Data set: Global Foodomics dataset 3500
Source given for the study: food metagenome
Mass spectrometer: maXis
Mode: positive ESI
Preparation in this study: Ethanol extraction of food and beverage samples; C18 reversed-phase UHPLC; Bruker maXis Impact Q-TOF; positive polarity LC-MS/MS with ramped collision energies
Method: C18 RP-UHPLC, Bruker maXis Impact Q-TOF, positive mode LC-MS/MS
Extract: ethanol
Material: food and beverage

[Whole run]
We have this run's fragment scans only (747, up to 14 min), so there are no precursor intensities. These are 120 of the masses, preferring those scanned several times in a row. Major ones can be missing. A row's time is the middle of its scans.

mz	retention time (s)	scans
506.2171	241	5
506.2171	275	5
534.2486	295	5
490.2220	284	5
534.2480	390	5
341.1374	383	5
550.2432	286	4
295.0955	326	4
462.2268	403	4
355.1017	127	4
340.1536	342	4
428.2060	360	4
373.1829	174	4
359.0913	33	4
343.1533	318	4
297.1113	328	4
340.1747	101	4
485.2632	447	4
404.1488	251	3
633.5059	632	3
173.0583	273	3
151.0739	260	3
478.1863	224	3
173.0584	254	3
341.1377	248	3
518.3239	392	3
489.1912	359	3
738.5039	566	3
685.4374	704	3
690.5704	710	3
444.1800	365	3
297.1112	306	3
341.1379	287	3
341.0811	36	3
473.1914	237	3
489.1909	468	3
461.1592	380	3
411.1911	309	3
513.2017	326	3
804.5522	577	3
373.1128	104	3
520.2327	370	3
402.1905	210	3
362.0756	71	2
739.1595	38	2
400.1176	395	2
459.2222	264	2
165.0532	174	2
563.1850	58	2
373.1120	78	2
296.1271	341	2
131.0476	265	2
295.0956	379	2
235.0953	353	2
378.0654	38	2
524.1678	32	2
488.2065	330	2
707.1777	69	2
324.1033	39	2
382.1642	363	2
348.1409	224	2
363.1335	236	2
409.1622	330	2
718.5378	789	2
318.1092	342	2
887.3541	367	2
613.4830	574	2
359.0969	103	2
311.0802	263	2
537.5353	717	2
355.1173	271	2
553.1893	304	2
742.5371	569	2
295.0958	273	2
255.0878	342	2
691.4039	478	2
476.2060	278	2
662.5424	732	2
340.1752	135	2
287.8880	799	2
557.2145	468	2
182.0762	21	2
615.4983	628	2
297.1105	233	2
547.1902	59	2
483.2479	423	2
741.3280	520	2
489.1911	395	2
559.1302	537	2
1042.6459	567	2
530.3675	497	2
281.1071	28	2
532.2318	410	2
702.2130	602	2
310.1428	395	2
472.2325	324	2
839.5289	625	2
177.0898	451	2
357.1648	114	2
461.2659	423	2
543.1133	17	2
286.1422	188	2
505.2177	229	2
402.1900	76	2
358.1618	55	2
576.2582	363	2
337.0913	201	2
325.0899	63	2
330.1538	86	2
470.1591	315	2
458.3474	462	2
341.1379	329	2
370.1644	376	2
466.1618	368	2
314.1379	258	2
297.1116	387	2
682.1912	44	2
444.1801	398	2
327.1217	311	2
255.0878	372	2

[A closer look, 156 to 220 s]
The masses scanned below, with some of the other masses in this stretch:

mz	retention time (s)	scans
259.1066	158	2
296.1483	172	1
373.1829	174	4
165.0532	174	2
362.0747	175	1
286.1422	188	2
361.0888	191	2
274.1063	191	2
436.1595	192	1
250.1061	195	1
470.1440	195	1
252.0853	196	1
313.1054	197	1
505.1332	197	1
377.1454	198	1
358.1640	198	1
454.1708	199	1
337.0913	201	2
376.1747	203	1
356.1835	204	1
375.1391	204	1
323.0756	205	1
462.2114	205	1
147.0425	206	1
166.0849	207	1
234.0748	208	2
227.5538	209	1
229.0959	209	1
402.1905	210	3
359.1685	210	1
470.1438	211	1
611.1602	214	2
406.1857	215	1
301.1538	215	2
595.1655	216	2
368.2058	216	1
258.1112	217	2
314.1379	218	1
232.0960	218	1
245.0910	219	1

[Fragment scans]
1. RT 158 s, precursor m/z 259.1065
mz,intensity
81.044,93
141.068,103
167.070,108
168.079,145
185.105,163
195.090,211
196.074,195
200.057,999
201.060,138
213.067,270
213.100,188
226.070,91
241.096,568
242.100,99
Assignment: C14H15N2O3+; most likely C14H14N2O3 as [M+H]+. No structure assigned. Estimated probability 0.77.

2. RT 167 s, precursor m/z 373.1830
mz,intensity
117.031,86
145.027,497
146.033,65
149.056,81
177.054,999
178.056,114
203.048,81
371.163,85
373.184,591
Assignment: C16H30NaO8+; most likely C16H30O8 as [M+Na]+. No structure assigned. A better scan would help confirm this. Estimated probability 0.86.

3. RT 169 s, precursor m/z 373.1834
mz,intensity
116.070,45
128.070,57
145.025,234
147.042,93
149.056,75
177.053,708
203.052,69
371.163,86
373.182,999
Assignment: C16H30NaO8+; most likely C16H30O8 as [M+Na]+. No structure assigned. A better scan would help confirm this. Estimated probability 0.80.

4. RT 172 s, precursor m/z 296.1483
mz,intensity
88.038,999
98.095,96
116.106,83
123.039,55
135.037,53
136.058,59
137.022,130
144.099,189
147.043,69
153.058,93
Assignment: Low-mass fragments fit 98.095 C6H12N+, 88.038 C3H6NO2+. Formula: undetermined. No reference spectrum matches.

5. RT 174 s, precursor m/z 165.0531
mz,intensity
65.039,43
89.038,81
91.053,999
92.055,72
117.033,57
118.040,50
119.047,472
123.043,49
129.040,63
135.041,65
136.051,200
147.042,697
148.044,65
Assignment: Ion formula C9H9O3+; adduct and structure open. Estimated probability 1.00. Likely class: Cinnamic acids and derivatives.

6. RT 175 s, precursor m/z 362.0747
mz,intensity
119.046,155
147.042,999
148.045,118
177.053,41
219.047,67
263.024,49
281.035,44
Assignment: Formula: undetermined. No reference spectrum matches.

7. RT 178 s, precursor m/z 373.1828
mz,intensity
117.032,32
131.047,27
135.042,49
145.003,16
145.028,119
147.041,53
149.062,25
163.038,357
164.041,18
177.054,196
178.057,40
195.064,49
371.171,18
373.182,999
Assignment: Tentative composition C16H30NaO8+. Another ion of the same compound would help confirm this. Estimated probability 0.58.

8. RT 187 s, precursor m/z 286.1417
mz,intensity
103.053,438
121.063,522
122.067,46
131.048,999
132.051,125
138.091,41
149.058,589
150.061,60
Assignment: Fragments: 149.058 C9H9O2+, 138.091 C8H12NO+, 121.063 C8H9O+, 103.053 C8H7+. Ion formula C17H20NO3+; adduct and structure open. Estimated probability 1.00.

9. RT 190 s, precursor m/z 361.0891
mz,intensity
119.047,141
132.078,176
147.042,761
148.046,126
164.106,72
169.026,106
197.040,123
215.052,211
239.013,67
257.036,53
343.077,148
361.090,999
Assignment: C16H18O8, [M+Na]+: 1,3,4-trihydroxy-5-[(E)-3-(4-hydroxyphenyl)prop-2-enoyl]oxycyclohexane-1-carboxylic acid or an isomer (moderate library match). OC1CC(O)(C(=O)O)CC(OC(=O)C=Cc2ccc(O)cc2)C1O. Compound class: Organic oxygen compounds > Organooxygen compounds.

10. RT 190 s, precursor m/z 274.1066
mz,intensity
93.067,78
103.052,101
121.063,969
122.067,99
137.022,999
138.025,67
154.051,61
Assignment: Peaks explained: 137.022 C7H5O3+, 121.063 C8H9O+, 103.052 C8H7+, 93.067 C7H9+. Ion formula C15H16NO4+; adduct and structure open. May be an in-source fragment. Estimated probability 1.00.

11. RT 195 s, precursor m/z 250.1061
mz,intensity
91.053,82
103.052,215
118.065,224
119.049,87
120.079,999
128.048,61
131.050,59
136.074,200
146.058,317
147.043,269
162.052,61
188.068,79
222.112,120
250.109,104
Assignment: Mass differences fit C5H8O4 to 118.065. C13H16NO4+; most likely C13H15NO4 as [M+H]+. No structure assigned. Estimated probability 0.82.
Chance of each structure for C13H15NO4 [M+H]+:
  Alloc-Phe, C=CCOC(=O)NC(Cc1ccccc1)C(=O)O 20%
  CC1(C)OCc2cc(C3CNC(=O)O3)ccc2O1 11%
  other 69%

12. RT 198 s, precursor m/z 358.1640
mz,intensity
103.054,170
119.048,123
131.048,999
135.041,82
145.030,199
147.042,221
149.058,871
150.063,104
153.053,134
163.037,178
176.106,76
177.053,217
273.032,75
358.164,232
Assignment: Tentative composition C20H24NO5+. Estimated probability 0.78.

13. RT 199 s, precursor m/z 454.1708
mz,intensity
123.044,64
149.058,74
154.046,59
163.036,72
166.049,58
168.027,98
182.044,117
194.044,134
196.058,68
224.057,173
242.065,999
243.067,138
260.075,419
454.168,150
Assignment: Ranked ion formulas (unconfirmed): C18H32NO10S+, score 0.08. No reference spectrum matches.

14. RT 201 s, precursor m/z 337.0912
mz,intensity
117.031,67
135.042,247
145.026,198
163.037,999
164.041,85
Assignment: C16H17O8+; most likely C16H16O8 as [M+H]+. No structure assigned. Estimated probability 0.81. Likely class: Cinnamic acids and derivatives.
Chance of each structure for C16H16O8 [M+H]+:
  Dactylifric acid, O=C(C=Cc1ccc(O)c(O)c1)OC1C=C(C(=O)O)CC(O)C1O 14%
  3-Caffeoylquinic acid lactone, O=C(C=Cc1ccc(O)c(O)c1)OC1CC2(O)CC(OC2=O)C1O 9%
  4-o-caffeoylshikimic acid, O=C(C=Cc1ccc(O)c(O)c1)OC1C(O)C=C(C(=O)O)CC1O 7%
  O=C(C=Cc1ccc(O)c(O)c1)OC12CC(O)C(O)C(C1)OC2=O 5%
  other 65%

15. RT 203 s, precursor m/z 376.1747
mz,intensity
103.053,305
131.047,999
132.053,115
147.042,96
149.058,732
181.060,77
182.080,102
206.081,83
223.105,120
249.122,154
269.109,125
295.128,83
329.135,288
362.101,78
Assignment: Tentative composition C20H26NO6+. Another ion of the same compound would help confirm this. Estimated probability 0.72.

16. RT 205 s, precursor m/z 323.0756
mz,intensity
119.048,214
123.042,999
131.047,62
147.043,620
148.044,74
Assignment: Mass differences fit C6H8O6 to 147.043. Fragment formulas: 147.043 C9H7O2+, 119.048 C8H7O+. Tentative composition C15H15O8+. Estimated probability 0.85.

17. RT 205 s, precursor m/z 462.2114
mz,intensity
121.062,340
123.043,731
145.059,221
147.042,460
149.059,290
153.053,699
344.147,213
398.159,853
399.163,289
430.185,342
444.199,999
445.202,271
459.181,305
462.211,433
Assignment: Mass differences fit H2O to 444.199, CH4O to 430.185. Fragments: 444.199 C24H30NO7+, 430.185 C23H28NO7+, 398.159 C22H24NO6+, 153.053 C8H9O3+, 147.042 C9H7O2+, 121.062 C8H9O+. Tentative composition C24H32NO8+. Estimated probability 0.57.

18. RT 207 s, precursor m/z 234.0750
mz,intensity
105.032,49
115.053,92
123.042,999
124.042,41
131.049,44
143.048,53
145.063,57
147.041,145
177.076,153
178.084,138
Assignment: Fragment formulas: 178.084 C10H12NO2+, 147.041 C9H7O2+, 115.053 C9H7+. Tentative composition C12H12NO4+. Estimated probability 0.59.

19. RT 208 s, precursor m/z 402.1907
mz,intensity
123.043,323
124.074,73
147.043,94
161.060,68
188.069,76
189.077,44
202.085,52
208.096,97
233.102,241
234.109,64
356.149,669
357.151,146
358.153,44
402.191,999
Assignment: Fragments: 356.149 C20H22NO5+, 208.096 C11H14NO3+, 147.043 C9H7O2+. C22H28NO6+; most likely C22H27NO6 as [M+H]+. No structure assigned. Estimated probability 0.91.

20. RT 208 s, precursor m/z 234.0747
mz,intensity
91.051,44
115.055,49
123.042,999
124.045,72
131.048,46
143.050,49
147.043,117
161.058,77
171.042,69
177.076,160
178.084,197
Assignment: Tentative composition C12H12NO4+. Estimated probability 0.59.

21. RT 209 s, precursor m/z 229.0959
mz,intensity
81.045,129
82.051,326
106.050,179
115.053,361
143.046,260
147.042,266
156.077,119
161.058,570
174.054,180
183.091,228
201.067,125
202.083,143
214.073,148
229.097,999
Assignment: Mass differences fit HCN to 202.083, CH2O2 to 183.091. Assigned product ions: 161.058 C10H9O2+, 115.053 C9H7+. Tentative composition C13H13N2O2+. Estimated probability 0.86.

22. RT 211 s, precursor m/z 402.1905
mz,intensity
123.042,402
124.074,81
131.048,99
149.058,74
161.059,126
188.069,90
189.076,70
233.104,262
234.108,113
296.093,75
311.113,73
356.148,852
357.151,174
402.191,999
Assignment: Fragment formulas: 356.148 C20H22NO5+, 188.069 C11H10NO2+, 161.059 C10H9O2+, 124.074 C7H10NO+. C22H28NO6+; most likely C22H27NO6 as [M+H]+. No structure assigned. Estimated probability 0.93.

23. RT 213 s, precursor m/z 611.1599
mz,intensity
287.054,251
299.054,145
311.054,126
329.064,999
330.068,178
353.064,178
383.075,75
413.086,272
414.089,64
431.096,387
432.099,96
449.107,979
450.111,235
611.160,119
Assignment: Ion formula C27H31O16+; adduct and structure open. Estimated probability 1.00. Likely class: Flavonoids.

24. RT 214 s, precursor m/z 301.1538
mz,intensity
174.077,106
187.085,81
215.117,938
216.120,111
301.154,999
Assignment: Assigned product ions: 215.117 C13H15N2O+, 187.085 C11H11N2O+. C17H21N2O3+; most likely C17H20N2O3 as [M+H]+. No structure assigned. Estimated probability 0.78.

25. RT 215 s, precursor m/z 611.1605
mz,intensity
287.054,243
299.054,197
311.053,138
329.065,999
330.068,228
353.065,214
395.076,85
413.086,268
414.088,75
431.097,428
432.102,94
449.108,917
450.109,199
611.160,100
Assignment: Ion formula C27H31O16+; adduct and structure open. Estimated probability 1.00. Likely class: Flavonoids.

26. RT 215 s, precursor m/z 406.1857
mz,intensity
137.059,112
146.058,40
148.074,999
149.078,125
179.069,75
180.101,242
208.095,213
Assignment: Assigned product ions: 208.095 C11H14NO3+, 180.101 C10H14NO2+, 148.074 C9H10NO+. C21H28NO7+; most likely C21H27NO7 as [M+H]+. No structure assigned. Estimated probability 0.79.

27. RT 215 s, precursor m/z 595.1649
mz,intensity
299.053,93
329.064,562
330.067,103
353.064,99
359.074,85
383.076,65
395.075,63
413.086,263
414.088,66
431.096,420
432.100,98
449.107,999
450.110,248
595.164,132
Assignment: Ion formula C27H31O15+; adduct and structure open. Estimated probability 1.00. Likely class: Flavonoids.

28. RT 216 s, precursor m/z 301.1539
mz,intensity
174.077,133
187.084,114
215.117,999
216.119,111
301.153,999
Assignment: Fragments: 215.117 C13H15N2O+, 187.084 C11H11N2O+. C17H21N2O3+; most likely C17H20N2O3 as [M+H]+. No structure assigned. Estimated probability 0.78.

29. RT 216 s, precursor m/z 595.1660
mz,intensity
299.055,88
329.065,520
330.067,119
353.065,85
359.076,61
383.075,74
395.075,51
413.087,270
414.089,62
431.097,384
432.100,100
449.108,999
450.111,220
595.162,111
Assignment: Ion formula C27H31O15+; adduct and structure open. Estimated probability 1.00. Likely class: Flavonoids.

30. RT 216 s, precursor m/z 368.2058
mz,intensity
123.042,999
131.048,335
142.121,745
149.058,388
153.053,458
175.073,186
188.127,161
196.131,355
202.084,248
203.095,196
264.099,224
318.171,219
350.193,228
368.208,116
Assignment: Mass differences fit H2O to 350.193. Tentative composition C19H30NO6+. Estimated probability 0.83.

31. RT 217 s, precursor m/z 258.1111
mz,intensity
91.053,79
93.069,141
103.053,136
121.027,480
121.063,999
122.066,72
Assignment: Peaks explained: 121.063 C8H9O+, 121.027 C7H5O2+, 103.053 C8H7+, 93.069 C7H9+. Ion formula C15H16NO3+; adduct and structure open. Estimated probability 1.00.

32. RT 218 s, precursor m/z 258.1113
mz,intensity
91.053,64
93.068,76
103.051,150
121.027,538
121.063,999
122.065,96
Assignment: Ion formula C15H16NO3+; adduct and structure open. Estimated probability 1.00.

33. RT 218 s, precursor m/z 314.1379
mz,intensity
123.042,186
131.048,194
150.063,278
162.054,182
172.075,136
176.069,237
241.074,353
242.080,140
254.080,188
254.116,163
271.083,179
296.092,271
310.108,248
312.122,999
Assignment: Mass differences fit C2H4O2 to 254.116. Tentative composition C18H20NO4+.

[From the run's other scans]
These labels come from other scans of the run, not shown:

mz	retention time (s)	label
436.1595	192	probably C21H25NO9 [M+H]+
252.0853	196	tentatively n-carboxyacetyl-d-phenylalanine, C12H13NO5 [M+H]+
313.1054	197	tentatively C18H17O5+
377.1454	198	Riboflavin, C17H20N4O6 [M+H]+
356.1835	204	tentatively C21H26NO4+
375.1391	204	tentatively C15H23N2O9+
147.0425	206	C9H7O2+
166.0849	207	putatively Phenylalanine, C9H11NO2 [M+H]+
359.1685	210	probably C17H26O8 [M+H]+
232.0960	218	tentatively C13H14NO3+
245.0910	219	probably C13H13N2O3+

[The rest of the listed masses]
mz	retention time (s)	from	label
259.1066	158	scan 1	probably C14H14N2O3 [M+H]+
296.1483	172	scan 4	not assigned
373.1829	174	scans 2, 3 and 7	probably C16H30O8 [M+Na]+
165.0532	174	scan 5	C9H9O3+
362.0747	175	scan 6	not assigned
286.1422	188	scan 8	C17H20NO3+
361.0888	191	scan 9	tentatively 1,3,4-trihydroxy-5-[(E)-3-(4-hydroxyphenyl)prop-2-enoyl]oxycyclohexane-1-carboxylic acid or an isomer, C16H18O8 [M+Na]+
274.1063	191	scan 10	C15H16NO4+
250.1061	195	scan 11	probably C13H15NO4 [M+H]+
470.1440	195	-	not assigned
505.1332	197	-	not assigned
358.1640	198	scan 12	tentatively C20H24NO5+
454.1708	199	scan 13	not assigned
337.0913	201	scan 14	probably C16H16O8 [M+H]+
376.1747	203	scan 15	tentatively C20H26NO6+
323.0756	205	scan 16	tentatively C15H15O8+
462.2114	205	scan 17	tentatively C24H32NO8+
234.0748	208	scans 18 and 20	tentatively C12H12NO4+
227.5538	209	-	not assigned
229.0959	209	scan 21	tentatively C13H13N2O2+
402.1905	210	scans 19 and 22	probably C22H27NO6 [M+H]+
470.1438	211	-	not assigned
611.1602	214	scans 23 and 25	C27H31O16+
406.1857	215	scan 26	probably C21H27NO7 [M+H]+
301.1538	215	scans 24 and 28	probably C17H20N2O3 [M+H]+
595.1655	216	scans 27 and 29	C27H31O15+
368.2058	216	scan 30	tentatively C19H30NO6+
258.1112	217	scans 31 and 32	C15H16NO3+
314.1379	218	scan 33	tentatively C18H20NO4+